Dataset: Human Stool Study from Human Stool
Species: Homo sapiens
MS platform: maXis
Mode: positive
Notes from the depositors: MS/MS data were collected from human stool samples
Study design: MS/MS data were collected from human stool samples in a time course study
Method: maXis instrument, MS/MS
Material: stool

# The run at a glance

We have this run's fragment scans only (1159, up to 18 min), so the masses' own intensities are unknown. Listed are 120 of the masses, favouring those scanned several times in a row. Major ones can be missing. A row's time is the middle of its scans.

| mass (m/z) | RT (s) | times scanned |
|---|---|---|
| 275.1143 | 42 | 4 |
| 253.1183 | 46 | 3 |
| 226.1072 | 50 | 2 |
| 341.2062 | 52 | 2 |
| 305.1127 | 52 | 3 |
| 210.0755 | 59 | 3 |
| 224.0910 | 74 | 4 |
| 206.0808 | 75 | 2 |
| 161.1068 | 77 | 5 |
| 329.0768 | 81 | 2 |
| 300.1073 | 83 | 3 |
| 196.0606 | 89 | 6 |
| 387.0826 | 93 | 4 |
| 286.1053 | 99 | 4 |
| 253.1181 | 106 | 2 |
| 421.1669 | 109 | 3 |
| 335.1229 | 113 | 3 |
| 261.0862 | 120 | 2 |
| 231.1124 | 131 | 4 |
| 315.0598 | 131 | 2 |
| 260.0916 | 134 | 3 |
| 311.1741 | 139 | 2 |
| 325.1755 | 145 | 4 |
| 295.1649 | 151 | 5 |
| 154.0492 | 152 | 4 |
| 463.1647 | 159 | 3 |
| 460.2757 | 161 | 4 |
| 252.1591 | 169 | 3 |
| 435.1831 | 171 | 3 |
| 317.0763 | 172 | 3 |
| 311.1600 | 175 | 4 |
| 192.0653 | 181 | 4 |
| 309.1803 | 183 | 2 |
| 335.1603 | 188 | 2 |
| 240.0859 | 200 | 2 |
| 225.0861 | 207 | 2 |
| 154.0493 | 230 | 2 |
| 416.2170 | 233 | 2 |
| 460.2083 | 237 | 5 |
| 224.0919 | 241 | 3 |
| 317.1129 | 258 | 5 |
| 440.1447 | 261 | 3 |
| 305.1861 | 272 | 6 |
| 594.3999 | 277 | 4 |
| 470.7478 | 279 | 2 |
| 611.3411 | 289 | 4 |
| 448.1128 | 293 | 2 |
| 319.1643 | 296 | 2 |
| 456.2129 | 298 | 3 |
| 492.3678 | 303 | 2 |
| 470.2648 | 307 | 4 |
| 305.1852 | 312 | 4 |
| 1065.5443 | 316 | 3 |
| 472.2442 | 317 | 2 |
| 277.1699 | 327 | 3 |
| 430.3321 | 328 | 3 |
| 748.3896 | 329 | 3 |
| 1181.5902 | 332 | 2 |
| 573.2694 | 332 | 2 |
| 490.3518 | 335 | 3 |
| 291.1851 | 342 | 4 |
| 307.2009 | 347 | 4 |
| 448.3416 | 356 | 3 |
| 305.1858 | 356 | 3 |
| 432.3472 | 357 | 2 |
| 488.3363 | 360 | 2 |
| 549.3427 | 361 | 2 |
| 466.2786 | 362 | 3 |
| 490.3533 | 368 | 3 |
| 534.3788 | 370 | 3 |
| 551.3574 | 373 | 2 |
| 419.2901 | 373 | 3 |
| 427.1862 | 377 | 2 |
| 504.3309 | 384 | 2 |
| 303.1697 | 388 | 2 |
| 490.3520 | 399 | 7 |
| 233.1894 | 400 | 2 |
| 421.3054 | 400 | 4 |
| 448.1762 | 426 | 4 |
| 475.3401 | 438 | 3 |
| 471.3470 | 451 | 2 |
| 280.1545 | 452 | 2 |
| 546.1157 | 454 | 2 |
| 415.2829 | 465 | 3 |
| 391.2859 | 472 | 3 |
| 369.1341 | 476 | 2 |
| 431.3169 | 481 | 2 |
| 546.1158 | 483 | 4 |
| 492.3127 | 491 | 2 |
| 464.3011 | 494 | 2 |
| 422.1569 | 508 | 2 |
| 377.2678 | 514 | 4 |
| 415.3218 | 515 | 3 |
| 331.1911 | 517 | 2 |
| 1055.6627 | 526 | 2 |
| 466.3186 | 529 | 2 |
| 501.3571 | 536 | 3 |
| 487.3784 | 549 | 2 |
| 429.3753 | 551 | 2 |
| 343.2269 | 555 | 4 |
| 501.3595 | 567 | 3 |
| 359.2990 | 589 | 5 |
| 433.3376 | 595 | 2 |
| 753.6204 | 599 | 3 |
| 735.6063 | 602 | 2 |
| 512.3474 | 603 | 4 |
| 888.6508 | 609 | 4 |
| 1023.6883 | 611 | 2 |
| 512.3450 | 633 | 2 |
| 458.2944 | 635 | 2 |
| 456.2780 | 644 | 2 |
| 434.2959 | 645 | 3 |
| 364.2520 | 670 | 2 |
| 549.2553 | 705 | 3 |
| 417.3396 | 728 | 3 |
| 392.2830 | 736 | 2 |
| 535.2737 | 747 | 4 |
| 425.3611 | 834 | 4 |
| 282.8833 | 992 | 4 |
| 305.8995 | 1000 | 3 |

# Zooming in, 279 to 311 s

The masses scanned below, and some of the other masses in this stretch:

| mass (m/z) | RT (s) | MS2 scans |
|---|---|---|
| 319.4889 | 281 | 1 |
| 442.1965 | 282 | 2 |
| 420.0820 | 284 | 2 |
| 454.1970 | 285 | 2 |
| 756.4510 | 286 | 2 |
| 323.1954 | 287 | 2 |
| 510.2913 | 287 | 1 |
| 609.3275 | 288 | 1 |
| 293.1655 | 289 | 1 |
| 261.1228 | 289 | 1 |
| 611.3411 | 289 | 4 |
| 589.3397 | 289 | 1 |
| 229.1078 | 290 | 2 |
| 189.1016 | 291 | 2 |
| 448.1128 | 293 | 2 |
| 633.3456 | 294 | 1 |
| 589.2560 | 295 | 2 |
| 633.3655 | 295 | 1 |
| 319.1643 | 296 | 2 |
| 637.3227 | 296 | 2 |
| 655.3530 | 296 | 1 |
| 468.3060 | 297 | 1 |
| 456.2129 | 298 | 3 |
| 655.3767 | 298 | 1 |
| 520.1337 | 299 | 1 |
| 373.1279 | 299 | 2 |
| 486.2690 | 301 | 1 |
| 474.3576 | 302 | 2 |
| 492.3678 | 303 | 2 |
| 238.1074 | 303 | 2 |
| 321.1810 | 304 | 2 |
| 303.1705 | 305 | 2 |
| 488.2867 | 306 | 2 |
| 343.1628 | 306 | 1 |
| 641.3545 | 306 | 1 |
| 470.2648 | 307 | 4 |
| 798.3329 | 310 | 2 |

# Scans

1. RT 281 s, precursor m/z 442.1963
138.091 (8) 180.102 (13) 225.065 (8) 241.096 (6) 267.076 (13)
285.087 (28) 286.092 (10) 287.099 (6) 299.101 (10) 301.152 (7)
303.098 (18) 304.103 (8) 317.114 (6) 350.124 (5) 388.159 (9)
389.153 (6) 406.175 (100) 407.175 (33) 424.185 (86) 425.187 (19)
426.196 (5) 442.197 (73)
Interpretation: Likely formula C23H27N3O6 ([M+H]+, ion C23H28N3O6+). Estimated probability 0.86.
Peaks:
  138.091 C8H12NO+
  180.102 C10H14NO2+
  225.065 C13H9N2O2+
  241.096 C14H13N2O2+
  267.076 C15H11N2O3+
  285.087 C15H13N2O4+
  299.101 C16H15N2O4+
  303.098 C15H15N2O5+
  317.114 C16H17N2O5+
  406.175 C23H24N3O4+ (2 H2O lost)
  424.185 C23H26N3O5+ (H2O lost)
  442.197 precursor

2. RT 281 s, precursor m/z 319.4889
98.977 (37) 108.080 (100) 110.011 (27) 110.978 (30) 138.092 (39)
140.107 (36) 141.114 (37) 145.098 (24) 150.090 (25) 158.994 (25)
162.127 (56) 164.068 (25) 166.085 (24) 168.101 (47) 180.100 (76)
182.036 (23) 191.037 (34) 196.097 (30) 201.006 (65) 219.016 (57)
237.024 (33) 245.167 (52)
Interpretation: Small ions: 108.080 C7H10N+. No confident formula. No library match.

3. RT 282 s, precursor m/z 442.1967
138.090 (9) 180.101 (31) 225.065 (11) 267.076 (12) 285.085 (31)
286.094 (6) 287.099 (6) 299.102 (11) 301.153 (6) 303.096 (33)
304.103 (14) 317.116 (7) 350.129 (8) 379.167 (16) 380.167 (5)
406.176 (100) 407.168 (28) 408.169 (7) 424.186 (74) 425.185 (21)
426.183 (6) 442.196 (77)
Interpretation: Likely formula C23H27N3O6 ([M+H]+, ion C23H28N3O6+). Estimated probability 0.86.
Peaks:
  180.101 C10H14NO2+
  225.065 C13H9N2O2+
  267.076 C15H11N2O3+
  285.085 C15H13N2O4+
  299.102 C16H15N2O4+
  301.153 C17H21N2O3+
  303.096 C15H15N2O5+
  304.103 C15H16N2O5+•
  317.116 C21H17O3+
  379.167 C22H23N2O4+ (CH5NO2 lost)
  406.176 C23H24N3O4+ (2 H2O lost)
  424.186 C23H26N3O5+ (H2O lost)
  442.196 precursor

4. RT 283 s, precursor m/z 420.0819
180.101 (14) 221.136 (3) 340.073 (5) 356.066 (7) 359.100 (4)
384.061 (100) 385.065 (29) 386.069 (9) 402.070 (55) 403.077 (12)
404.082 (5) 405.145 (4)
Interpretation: Likely formula C21H13N3O7 ([M+H]+, ion C21H14N3O7+). Estimated probability 0.70.
Peaks:
  402.070 C21H12N3O6+ (H2O lost)
  403.077 C21H13N3O6+•

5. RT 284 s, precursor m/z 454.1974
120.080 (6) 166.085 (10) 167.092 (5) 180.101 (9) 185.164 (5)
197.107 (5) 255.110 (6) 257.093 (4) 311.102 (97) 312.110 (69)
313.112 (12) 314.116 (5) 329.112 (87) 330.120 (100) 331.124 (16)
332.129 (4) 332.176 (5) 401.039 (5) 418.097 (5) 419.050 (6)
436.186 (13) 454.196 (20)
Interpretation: Neutral losses: H2O to 436.186. Small ions: 120.080 C8H10N+. No confident formula. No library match.

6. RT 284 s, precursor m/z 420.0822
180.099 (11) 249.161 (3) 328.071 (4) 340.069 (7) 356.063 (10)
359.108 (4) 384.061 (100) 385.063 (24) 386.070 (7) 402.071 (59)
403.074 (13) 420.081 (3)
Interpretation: Best formula C18H17ClF3NO5 as [M+H]+; not identified further.
Peaks:
  180.099 C8H13F3N+
  384.061 C18H14ClF3NO3+ (2 H2O lost)
  402.071 C18H16ClF3NO4+ (H2O lost)
  420.081 precursor

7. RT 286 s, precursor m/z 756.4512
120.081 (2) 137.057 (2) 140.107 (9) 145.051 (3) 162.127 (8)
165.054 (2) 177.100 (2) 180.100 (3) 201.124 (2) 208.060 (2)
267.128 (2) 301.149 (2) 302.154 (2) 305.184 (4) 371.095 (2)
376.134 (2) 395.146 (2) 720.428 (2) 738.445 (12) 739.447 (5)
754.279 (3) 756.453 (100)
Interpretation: Neutral losses: 2 H2O to 720.428. Small ions: 120.081 C8H10N+. Often a marker: 120.081 (phenylalanine immonium); isomers are possible. No confident formula. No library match.

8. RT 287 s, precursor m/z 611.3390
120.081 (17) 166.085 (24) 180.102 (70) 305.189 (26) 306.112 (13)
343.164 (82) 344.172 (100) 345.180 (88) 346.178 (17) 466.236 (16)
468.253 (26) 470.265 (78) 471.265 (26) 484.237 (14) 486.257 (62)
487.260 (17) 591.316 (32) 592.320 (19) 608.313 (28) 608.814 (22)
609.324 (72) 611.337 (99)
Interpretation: Small ions: 120.081 C8H10N+. Often a marker: 120.081 (phenylalanine immonium); isomers are possible. No confident formula. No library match.

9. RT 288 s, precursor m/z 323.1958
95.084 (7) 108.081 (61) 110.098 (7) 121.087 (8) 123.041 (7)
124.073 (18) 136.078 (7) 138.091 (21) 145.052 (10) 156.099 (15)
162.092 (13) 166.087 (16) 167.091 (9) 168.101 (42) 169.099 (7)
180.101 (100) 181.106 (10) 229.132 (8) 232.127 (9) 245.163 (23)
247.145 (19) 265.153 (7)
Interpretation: Tentative composition C17H27N2O4+. The call may need more than this one scan. Estimated probability 0.70.
Peaks:
  108.081 C7H10N+
  121.087 C5H13O3+
  138.091 C8H12NO+
  162.092 C10H12NO+
  166.087 C9H12NO2+
  168.101 C9H14NO2+
  180.101 C10H14NO2+
  229.132 C14H17N2O+
  245.163 C15H21N2O+ (C2H6O3 lost)
  247.145 C14H19N2O2+ (C3H8O2 lost)
  265.153 C14H21N2O3+ (C3H6O lost)

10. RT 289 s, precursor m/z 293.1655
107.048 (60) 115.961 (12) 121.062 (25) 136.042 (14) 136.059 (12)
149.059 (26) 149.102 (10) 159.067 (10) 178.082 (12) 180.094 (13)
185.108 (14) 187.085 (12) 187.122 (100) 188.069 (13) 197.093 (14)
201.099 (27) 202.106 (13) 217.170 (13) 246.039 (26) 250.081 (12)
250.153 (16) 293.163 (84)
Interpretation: Tentative composition C19H21N2O+.

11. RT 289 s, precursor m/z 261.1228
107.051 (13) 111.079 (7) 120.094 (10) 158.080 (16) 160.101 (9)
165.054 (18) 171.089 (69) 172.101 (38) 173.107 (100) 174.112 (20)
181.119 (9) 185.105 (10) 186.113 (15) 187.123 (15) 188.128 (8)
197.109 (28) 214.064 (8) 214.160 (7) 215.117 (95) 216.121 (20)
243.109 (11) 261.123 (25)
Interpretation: Likely formula C14H16N2O3 ([M+H]+, ion C14H17N2O3+). Estimated probability 0.94.
Peaks:
  158.080 C7H12NO3+
  165.054 C9H9O3+ (C5H8N2 lost)
  173.107 C11H13N2+ (C3H4O3 lost)
  187.123 C12H15N2+ (C2H2O3 lost)
  215.117 C13H15N2O+ (CH2O2 lost)
  261.123 precursor
Ranked candidates for C14H16N2O3 [M+H]+:
  12% Cc1cc2nc(C3CCC(C(=O)O)O3)[nH]c2cc1C
  4% Cc1cc(C)c2nc(C3CCC(C(=O)O)O3)[nH]c2c1
  84% something else

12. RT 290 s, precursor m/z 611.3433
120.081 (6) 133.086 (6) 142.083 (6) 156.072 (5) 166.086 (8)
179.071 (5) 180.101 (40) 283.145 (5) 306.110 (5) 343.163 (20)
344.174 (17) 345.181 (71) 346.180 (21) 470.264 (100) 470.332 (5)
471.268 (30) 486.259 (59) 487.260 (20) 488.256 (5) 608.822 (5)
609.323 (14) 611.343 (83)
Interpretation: Tentative composition C33H47N4O7+. Estimated probability 0.64.
Peaks:
  120.081 C8H10N+
  166.086 C9H12NO2+
  179.071 C10H11O3+
  180.101 C10H14NO2+
  283.145 C17H19N2O2+
  344.174 C22H22N3O+
  345.181 C19H25N2O4+
  346.180 C23H24NO2+
  470.264 C26H36N3O5+
  486.259 C26H36N3O6+
  611.343 precursor

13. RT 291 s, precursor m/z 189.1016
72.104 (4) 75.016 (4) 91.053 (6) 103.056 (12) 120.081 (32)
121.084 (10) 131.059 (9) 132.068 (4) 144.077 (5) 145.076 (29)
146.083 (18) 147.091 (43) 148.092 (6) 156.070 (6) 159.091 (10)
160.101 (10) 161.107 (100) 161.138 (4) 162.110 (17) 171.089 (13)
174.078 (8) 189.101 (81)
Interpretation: Likely formula C11H12N2O ([M+H]+, ion C11H13N2O+). Estimated probability 0.95.
Peaks:
  120.081 C8H10N+ (C3H3NO lost)
  145.076 C9H9N2+ (C2H4O lost)
  146.083 C9H10N2+•
  147.091 C9H11N2+ (C2H2O lost)
  159.091 C10H11N2+ (CH2O lost)
  161.107 C10H13N2+ (CO lost)
  189.101 precursor

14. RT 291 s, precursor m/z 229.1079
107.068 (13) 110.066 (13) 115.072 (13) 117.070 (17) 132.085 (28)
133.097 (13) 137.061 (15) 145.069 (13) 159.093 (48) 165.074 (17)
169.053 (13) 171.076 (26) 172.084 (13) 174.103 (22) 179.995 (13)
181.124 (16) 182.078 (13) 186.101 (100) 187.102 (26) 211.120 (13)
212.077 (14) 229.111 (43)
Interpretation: Tentative composition C12H13N4O+. The call may need more than this one scan. Some main peaks are unassigned, so the spectrum may be mixed.

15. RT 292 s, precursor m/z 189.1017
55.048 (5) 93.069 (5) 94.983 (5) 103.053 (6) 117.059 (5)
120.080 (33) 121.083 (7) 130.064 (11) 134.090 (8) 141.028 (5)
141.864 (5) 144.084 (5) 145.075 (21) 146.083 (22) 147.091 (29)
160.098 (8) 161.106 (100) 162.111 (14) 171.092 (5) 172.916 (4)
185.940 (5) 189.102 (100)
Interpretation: Likely formula C11H12N2O ([M+H]+, ion C11H13N2O+). Estimated probability 0.94.
Peaks:
  93.069 C7H9+ (C4H4N2O lost)
  120.080 C8H10N+ (C3H3NO lost)
  130.064 C9H8N+ (C2H5NO lost)
  145.075 C9H9N2+ (C2H4O lost)
  146.083 C9H10N2+•
  147.091 C9H11N2+ (C2H2O lost)
  161.106 C10H13N2+ (CO lost)
  171.092 C11H11N2+ (H2O lost)
  189.102 precursor

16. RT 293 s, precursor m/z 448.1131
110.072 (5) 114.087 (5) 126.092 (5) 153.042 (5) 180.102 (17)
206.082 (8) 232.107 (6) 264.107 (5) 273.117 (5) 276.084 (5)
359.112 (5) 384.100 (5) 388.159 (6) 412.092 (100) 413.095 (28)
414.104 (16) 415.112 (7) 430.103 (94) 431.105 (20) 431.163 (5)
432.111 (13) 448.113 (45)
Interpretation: Neutral losses: H2O to 430.103, 2 H2O to 412.092. Tentative formulas, best first: C21H17F3N3O5+ 0.20; C16H23N3O10P+ 0.14. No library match.

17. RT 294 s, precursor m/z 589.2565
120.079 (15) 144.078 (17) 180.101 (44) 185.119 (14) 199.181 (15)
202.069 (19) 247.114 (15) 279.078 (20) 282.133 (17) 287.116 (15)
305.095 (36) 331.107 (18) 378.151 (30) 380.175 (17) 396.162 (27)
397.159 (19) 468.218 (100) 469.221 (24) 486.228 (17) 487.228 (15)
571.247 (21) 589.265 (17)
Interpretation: Neutral losses: H2O to 571.247. Tentative formulas, best first: C30H41N2O8S+ 0.10. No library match.

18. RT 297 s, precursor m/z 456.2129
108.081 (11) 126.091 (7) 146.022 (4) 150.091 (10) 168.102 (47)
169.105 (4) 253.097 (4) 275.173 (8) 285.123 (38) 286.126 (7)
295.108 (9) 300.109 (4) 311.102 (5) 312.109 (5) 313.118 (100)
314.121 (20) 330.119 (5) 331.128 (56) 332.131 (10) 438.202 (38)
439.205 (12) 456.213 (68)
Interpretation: Likely formula C24H29N3O6 ([M+H]+, ion C24H30N3O6+). Estimated probability 0.90.
Peaks:
  108.081 C7H10N+
  126.091 C7H12NO+
  150.091 C9H12NO+
  168.102 C9H14NO2+
  253.097 C15H13N2O2+
  275.173 C16H23N2O2+
  285.123 C16H17N2O3+
  295.108 C17H15N2O3+
  311.102 C17H15N2O4+
  313.118 C17H17N2O4+
  331.128 C17H19N2O5+
  438.202 C24H28N3O5+ (H2O lost)
  456.213 precursor

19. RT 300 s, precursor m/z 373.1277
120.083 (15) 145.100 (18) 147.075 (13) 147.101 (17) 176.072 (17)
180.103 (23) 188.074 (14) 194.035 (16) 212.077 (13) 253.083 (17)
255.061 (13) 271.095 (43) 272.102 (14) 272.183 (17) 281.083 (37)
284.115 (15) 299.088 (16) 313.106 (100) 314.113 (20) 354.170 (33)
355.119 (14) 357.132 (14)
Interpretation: Neutral losses: C2H4O2 to 313.106. Small ions: 147.075 C5H11N2O3+. No confident formula. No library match.

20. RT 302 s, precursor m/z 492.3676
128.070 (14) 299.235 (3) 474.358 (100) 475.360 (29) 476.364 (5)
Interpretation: Likely formula C29H49NO5 ([M+H]+, ion C29H50NO5+). Estimated probability 0.91. Class: Steroids and steroid derivatives.
Peaks:
  128.070 C6H10NO2+
  474.358 C29H48NO4+ (H2O lost)

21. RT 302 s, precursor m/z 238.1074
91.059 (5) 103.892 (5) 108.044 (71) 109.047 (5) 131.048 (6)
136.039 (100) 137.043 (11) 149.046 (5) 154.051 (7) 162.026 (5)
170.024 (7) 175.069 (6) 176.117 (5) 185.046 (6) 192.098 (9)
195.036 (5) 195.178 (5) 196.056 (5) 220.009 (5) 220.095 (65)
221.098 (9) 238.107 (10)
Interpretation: Likely formula C12H15NO4 ([M+H]+, ion C12H16NO4+). Estimated probability 0.94.
Peaks:
  108.044 C6H6NO+
  131.048 C9H7O+
  136.039 C7H6NO2+
  220.095 C12H14NO3+ (H2O lost)
  238.107 precursor

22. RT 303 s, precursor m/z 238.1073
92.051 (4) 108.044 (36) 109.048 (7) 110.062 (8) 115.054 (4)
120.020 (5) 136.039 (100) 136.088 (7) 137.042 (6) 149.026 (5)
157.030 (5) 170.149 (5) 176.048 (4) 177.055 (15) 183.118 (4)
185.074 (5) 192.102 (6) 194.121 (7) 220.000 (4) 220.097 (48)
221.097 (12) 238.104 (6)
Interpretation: Likely formula C12H15NO4 ([M+H]+, ion C12H16NO4+). Estimated probability 0.96.
Peaks:
  108.044 C6H6NO+
  115.054 C9H7+
  136.039 C7H6NO2+
  177.055 C10H9O3+ (C2H7NO lost)
  192.102 C11H14NO2+ (CH2O2 lost)
  220.097 C12H14NO3+ (H2O lost)
  238.104 precursor

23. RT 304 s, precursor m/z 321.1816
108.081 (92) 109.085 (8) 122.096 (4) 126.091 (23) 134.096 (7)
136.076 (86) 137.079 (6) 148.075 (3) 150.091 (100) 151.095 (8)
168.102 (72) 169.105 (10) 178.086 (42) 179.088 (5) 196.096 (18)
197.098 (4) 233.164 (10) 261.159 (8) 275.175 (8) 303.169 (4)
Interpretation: The ion is C17H25N2O4+. Estimated probability 1.00.
Peaks:
  108.081 C7H10N+
  126.091 C7H12NO+
  134.096 C9H12N+
  136.076 C8H10NO+
  150.091 C9H12NO+
  168.102 C9H14NO2+
  178.086 C10H12NO2+
  196.096 C10H14NO3+
  233.164 C14H21N2O+ (C3H4O3 lost)
  261.159 C15H21N2O2+ (C2H4O2 lost)
  275.175 C16H23N2O2+ (CH2O2 lost)
  303.169 C17H23N2O3+ (H2O lost)

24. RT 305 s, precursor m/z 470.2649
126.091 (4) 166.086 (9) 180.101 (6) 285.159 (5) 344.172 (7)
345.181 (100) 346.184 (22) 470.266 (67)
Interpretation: The ion is C26H36N3O5+. May be an in-source fragment. Estimated probability 0.91.
Peaks:
  166.086 C9H12NO2+
  180.101 C10H14NO2+
  285.159 C17H21N2O2+
  345.181 C19H25N2O4+
  470.266 precursor

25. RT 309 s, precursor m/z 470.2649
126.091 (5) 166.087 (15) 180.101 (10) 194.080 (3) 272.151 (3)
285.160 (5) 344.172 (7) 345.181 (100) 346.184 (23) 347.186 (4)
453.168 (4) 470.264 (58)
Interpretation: The ion is C26H36N3O5+. May be an in-source fragment. Estimated probability 0.90.
Peaks:
  126.091 C7H12NO+
  166.087 C9H12NO2+
  180.101 C10H14NO2+
  285.160 C17H21N2O2+
  345.181 C19H25N2O4+
  470.264 precursor

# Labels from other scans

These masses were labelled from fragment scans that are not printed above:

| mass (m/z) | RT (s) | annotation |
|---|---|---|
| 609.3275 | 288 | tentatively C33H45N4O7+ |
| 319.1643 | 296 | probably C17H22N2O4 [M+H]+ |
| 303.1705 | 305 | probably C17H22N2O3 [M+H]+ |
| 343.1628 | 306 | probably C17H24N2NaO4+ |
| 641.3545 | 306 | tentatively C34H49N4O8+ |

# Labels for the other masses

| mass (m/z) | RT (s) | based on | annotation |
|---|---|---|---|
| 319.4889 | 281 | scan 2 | unknown |
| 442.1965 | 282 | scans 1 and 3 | probably C23H27N3O6 [M+H]+ |
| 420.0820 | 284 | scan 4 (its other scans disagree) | probably C21H13N3O7 [M+H]+ |
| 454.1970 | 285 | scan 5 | unknown |
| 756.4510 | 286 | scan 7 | unknown |
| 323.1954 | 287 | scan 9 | tentatively C17H27N2O4+ |
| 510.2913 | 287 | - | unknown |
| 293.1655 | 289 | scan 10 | tentatively C19H21N2O+ |
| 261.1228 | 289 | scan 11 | probably C14H16N2O3 [M+H]+ |
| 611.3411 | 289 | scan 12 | tentatively C33H47N4O7+ |
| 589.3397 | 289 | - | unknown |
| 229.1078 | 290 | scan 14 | tentatively C12H13N4O+ (the spectrum may be mixed) |
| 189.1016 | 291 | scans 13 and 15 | probably C11H12N2O [M+H]+ |
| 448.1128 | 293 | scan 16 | unknown |
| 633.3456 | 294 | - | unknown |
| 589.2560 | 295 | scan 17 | unknown |
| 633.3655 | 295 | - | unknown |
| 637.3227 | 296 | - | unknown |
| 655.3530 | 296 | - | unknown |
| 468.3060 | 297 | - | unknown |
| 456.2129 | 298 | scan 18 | probably C24H29N3O6 [M+H]+ |
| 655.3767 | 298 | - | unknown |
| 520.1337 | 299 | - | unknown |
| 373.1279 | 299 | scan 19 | unknown |
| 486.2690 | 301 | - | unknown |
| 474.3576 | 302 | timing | probably [M+H-H2O]+ of the molecule that gives 492.3678 (C29H49NO5) |
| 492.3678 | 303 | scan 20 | probably C29H49NO5 [M+H]+ |
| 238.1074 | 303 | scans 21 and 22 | probably C12H15NO4 [M+H]+ |
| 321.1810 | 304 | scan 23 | C17H25N2O4+ |
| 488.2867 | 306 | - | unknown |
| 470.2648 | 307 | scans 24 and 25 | probably C26H36N3O5+ |
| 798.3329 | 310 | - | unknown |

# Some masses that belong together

- At 303 s, 2 masses probably come from one molecule, C29H49NO5: 492.3678 [M+H]+ and 474.3576 [M+H-H2O]+.